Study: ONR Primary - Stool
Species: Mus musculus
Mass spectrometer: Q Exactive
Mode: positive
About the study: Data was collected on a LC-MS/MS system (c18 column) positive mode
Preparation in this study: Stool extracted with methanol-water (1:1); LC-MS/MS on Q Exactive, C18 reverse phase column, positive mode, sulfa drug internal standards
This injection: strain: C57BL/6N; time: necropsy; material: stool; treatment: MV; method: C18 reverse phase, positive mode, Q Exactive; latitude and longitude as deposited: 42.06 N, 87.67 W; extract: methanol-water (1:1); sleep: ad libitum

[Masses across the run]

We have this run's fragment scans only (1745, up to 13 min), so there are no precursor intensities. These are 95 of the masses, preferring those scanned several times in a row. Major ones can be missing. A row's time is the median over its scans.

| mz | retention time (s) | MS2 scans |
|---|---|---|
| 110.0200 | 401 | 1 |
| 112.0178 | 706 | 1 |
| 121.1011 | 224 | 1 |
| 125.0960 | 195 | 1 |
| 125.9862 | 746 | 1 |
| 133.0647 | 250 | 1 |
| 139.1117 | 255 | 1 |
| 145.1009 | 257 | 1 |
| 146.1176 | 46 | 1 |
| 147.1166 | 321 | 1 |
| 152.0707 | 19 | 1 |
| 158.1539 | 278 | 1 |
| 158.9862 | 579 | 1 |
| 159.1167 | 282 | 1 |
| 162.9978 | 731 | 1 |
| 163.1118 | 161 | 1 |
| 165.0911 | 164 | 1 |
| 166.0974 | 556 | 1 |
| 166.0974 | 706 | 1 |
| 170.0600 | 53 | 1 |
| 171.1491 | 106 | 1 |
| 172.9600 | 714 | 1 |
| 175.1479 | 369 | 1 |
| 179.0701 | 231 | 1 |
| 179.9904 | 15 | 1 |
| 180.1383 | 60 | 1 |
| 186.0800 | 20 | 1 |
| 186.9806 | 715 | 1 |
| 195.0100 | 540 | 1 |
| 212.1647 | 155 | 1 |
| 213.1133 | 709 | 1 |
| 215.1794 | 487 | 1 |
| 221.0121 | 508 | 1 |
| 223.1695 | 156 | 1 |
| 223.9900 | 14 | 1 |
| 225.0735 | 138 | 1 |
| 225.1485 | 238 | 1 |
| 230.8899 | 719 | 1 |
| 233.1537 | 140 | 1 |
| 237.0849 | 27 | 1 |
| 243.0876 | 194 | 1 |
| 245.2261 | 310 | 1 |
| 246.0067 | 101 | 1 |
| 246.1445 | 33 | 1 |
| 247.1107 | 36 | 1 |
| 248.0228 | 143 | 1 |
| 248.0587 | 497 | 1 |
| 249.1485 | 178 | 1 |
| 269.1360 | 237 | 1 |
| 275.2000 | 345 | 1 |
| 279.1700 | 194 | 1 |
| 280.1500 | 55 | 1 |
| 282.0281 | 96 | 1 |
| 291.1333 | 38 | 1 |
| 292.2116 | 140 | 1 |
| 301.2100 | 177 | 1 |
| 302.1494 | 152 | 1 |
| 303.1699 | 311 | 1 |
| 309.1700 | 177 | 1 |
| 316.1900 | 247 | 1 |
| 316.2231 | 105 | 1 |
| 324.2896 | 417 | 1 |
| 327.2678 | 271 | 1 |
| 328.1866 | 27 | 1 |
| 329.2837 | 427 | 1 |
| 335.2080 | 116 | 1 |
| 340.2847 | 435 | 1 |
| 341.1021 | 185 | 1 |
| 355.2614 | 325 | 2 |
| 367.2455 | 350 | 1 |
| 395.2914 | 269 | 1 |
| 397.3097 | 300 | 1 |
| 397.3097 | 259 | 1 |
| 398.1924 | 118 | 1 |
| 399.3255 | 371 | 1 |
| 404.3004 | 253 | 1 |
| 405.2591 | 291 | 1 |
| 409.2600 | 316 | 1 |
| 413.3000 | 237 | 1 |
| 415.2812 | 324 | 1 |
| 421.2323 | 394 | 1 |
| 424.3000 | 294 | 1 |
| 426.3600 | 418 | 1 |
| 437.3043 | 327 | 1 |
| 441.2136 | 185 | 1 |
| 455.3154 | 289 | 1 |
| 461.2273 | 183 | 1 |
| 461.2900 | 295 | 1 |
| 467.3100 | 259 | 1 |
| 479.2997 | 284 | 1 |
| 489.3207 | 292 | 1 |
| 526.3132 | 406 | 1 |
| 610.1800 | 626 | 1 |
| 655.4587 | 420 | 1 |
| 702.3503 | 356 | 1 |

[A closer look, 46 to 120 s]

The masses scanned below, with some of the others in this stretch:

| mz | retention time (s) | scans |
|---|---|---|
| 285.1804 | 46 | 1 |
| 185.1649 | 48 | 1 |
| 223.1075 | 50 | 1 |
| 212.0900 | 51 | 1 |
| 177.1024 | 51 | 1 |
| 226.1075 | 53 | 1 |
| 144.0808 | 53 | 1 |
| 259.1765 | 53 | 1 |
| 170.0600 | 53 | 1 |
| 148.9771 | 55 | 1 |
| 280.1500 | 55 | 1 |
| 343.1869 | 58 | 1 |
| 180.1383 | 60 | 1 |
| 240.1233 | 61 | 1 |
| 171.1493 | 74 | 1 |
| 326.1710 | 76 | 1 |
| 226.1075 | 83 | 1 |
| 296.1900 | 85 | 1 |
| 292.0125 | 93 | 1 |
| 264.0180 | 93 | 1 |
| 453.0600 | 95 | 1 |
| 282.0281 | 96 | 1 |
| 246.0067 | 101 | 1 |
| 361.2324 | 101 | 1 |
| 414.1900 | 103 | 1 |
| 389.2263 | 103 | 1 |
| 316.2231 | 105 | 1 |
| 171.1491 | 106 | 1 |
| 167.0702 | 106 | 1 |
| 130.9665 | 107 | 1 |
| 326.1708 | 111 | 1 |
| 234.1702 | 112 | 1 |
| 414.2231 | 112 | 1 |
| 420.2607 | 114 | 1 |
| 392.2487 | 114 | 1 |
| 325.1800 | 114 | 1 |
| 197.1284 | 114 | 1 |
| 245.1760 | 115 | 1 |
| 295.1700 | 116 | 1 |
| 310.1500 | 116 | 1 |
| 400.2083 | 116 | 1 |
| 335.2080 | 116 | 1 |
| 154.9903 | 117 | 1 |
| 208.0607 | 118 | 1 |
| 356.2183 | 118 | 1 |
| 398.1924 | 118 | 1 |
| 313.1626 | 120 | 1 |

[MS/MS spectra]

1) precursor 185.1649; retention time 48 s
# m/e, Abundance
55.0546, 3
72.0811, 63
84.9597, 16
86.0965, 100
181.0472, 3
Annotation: The ion is C10H21N2O+. Likely class: Carboxylic acids and derivatives.
Peak formulas, by exact mass: 86.0965 = C5H12N+ (loss of C5H9NO) | 72.0811 = C4H10N+

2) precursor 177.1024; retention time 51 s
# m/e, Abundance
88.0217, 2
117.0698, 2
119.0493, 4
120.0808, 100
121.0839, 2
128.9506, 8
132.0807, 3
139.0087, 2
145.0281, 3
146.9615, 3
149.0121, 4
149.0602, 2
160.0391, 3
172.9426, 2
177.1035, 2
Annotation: The ion is C10H13N2O+. May be an in-source fragment.
Peak formulas, by exact mass: 177.1035 = precursor | 120.0808 = C8H10N+ (loss of C2H3NO)

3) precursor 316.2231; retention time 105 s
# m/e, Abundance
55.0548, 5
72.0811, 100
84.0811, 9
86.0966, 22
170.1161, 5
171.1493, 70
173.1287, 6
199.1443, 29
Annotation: Likely CC(C)C(N)C(=O)NC(C(=O)NC(C(=O)O)C(C)C)C(C)C or a close isomer (C15H29N3O4, [M+H]+). Likely class: Polypeptides.
Peak formulas, by exact mass: 199.1443 = C10H19N2O2+ | 173.1287 = C8H17N2O2+ | 171.1493 = C9H19N2O+ | 86.0966 = C5H12N+ | 84.0811 = C5H10N+ | 72.0811 = C4H10N+ | 55.0548 = C4H7+

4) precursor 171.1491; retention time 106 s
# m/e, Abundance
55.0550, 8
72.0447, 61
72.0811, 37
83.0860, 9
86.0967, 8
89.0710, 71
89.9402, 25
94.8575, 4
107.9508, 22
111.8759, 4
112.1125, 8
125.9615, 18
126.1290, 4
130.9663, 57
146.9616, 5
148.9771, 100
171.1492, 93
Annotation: Ion formula probably C9H19N2O+.

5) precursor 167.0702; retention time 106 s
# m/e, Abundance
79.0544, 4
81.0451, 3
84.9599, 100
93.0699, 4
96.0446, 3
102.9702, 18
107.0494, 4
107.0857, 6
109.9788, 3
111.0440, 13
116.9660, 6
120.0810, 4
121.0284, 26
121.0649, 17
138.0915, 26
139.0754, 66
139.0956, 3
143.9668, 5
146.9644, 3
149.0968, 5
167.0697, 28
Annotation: C9H11O3+; most likely C9H10O3 as [M+H]+. No structure assigned.

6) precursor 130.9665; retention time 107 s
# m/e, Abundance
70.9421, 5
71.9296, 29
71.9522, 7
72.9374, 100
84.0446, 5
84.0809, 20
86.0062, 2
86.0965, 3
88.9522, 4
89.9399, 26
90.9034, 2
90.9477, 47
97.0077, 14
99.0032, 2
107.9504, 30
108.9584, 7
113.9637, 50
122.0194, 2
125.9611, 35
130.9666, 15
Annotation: Likely inorganic or metal-containing ion.

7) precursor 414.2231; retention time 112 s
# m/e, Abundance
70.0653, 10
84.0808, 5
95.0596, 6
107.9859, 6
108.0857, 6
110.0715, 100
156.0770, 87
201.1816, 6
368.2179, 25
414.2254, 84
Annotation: C19H32N3O7+; most likely C19H31N3O7 as [M+H]+. No structure assigned. Likely class: Carboxylic acids and derivatives.
Peak formulas, by exact mass: 414.2254 = precursor | 368.2179 = C18H30N3O5+ (loss of CH2O2) | 156.0770 = C6H10N3O2+ | 110.0715 = C5H8N3+ | 95.0596 = C5H7N2+ | 84.0808 = C5H10N+ | 70.0653 = C4H8N+

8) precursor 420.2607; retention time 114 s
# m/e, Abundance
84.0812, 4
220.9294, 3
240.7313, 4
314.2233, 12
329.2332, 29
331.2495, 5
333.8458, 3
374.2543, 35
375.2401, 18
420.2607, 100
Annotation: Mass differences fit CH3NO to 375.2401, CH2O2 to 374.2543. Fragments with one fitting formula: 84.0812 C5H10N+. No confident formula. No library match.

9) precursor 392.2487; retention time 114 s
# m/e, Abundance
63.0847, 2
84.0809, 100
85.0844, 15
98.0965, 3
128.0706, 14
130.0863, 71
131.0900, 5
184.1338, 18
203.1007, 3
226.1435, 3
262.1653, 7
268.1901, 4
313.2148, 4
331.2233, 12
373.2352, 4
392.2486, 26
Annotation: Fragments with one fitting formula: 130.0863 C6H12NO2+, 128.0706 C6H10NO2+, 84.0809 C5H10N+. No confident formula. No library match.

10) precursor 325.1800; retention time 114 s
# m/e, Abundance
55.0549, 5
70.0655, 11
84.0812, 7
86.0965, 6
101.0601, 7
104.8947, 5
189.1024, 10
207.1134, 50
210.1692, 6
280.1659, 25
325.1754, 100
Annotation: Fragments with one fitting formula: 101.0601 C5H9O2+, 86.0965 C5H12N+, 84.0812 C5H10N+, 70.0655 C4H8N+, 55.0549 C4H7+. No confident formula. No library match.

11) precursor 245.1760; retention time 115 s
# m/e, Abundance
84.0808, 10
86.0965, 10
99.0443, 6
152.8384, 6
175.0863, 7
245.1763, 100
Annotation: Ion formula probably C14H21N4+.
Peak formulas, by exact mass: 245.1763 = precursor | 86.0965 = C5H12N+ | 84.0808 = C5H10N+

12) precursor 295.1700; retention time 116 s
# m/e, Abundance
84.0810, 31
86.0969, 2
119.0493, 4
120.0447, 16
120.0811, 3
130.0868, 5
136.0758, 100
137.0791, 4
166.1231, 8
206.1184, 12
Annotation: Fragments with one fitting formula: 84.0810 C5H10N+. No confident formula. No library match.

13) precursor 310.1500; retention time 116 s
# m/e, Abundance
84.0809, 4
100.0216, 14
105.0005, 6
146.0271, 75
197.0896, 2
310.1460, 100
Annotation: Fragments with one fitting formula: 84.0809 C5H10N+. Formula candidates: C13H28NO3S2+, score 0.11. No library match.

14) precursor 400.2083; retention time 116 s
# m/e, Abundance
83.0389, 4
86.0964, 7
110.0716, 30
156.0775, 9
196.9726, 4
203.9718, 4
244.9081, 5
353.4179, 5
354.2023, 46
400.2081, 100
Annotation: C18H30N3O7+; most likely C18H29N3O7 as [M+H]+. No structure assigned. This scan alone may not settle the call.
Peak formulas, by exact mass: 400.2081 = precursor | 354.2023 = C17H28N3O5+ (loss of CH2O2) | 156.0775 = C6H10N3O2+ | 110.0716 = C5H8N3+ | 86.0964 = C5H12N+
Ranked candidates for C18H29N3O7 [M+H]+: O=C(CCCCCCCC(=O)OCC(O)CO)NC(Cc1cnc[nH]1)C(=O)O (in silico), p=0.09 | CCC(CO)(CO)COC(=O)CCCCC(=O)NC(Cc1cnc[nH]1)C(=O)O (in silico), p=0.03 | none of these, p=0.88

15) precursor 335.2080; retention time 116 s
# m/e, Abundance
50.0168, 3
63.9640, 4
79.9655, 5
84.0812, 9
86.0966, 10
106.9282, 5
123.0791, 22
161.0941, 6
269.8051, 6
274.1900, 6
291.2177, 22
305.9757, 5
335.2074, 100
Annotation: C17H27N4O3+; most likely C17H26N4O3 as [M+H]+. No structure assigned. This scan alone may not settle the call.
Peak formulas, by exact mass: 335.2074 = precursor | 291.2177 = C16H27N4O+ (loss of CO2) | 161.0941 = C9H11N3+• | 123.0791 = C6H9N3+• | 86.0966 = C5H12N+ | 84.0812 = C5H10N+

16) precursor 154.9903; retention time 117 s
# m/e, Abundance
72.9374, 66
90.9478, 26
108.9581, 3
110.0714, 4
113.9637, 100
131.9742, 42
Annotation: Likely inorganic or metal-containing ion.

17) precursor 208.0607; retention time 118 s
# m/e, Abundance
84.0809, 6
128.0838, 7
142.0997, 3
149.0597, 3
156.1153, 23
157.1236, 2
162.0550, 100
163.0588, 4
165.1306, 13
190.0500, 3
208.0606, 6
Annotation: C10H10NO4+; most likely C10H9NO4 as [M+H]+. No structure assigned.
Peak formulas, by exact mass: 208.0606 = precursor | 162.0550 = C9H8NO2+ (loss of CH2O2)
Ranked candidates for C10H9NO4 [M+H]+: 2-(6-hydroxy-2-oxo-1,3-dihydroindol-3-yl)acetic acid, O=C(O)CC1C(=O)Nc2cc(O)ccc21, p=0.05 | 2-(5,6-dihydroxy-1H-indol-3-yl)acetic acid, O=C(O)Cc1c[nH]c2cc(O)c(O)cc12, p=0.04 | JS-1, O=C(O)C1Cc2cc(O)c(O)cc2C=N1, p=0.03 | none of these, p=0.88

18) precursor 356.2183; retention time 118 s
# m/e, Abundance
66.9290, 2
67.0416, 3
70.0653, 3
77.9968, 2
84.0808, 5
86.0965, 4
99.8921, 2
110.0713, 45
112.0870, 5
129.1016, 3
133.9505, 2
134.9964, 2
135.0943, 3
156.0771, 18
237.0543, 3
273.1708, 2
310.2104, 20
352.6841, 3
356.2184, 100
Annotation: C17H30N3O5+; most likely C17H29N3O5 as [M+H]+. No structure assigned. Likely class: Carboxylic acids and derivatives.
Peak formulas, by exact mass: 356.2184 = precursor | 273.1708 = C14H25O5+ (loss of C3H5N3) | 156.0771 = C6H10N3O2+ | 129.1016 = C6H13N2O+ | 112.0870 = C5H10N3+ | 110.0713 = C5H8N3+ | 86.0965 = C5H12N+ | 84.0808 = C5H10N+ | 77.9968 = C4NO+ | 70.0653 = C4H8N+

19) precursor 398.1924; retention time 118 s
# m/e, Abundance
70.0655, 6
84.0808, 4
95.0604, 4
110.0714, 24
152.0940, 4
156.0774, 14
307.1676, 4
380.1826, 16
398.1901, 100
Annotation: C18H28N3O7+; most likely C18H27N3O7 as [M+H]+. No structure assigned. This scan alone may not settle the call.
Peak formulas, by exact mass: 398.1901 = precursor | 380.1826 = C18H26N3O6+ (loss of H2O) | 156.0774 = C6H10N3O2+ | 152.0940 = C8H12N2O+• | 110.0714 = C5H8N3+ | 95.0604 = C5H7N2+ | 84.0808 = C5H10N+ | 70.0655 = C4H8N+

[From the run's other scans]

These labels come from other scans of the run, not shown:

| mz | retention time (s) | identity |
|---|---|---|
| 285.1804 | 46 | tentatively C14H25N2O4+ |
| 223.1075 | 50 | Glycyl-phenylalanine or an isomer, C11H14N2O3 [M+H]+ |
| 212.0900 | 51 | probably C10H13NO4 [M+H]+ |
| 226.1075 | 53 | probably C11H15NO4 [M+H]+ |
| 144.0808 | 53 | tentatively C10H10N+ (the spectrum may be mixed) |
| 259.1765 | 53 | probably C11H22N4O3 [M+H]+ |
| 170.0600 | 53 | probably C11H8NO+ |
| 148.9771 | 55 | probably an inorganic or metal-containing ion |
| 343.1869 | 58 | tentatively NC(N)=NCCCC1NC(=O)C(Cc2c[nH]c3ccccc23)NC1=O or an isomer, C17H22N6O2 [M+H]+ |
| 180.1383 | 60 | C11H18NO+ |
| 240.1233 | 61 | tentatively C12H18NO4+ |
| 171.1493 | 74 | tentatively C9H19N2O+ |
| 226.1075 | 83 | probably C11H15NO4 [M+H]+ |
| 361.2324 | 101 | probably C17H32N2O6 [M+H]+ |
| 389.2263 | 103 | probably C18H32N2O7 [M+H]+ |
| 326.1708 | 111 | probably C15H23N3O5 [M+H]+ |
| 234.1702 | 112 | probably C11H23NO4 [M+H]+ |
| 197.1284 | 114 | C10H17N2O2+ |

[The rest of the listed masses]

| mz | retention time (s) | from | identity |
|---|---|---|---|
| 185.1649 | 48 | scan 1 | C10H21N2O+ |
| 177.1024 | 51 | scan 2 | C10H13N2O+ |
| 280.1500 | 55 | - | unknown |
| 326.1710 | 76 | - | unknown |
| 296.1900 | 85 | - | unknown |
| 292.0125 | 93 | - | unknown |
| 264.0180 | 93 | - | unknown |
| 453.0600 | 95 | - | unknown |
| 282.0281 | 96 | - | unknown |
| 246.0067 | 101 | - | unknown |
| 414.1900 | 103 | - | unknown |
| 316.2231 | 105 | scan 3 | likely CC(C)C(N)C(=O)NC(C(=O)NC(C(=O)O)C(C)C)C(C)C or an isomer, C15H29N3O4 [M+H]+ |
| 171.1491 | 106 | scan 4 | tentatively C9H19N2O+ |
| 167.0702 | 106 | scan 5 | probably C9H10O3 [M+H]+ |
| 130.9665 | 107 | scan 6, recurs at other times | probably an inorganic or metal-containing ion (perhaps background, or a peak's tail) |
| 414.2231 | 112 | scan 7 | probably C19H31N3O7 [M+H]+ |
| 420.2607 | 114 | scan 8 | unknown |
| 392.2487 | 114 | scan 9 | unknown |
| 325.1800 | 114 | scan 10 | unknown |
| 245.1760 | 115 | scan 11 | tentatively C14H21N4+ |
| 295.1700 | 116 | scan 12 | unknown |
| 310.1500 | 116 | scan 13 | unknown |
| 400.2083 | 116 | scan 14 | probably C18H29N3O7 [M+H]+ |
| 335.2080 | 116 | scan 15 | probably C17H26N4O3 [M+H]+ |
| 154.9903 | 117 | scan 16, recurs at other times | probably an inorganic or metal-containing ion (perhaps background, or a peak's tail) |
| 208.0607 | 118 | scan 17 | probably C10H9NO4 [M+H]+ |
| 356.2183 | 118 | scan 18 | probably C17H29N3O5 [M+H]+ |
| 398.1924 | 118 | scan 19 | probably C18H27N3O7 [M+H]+ |
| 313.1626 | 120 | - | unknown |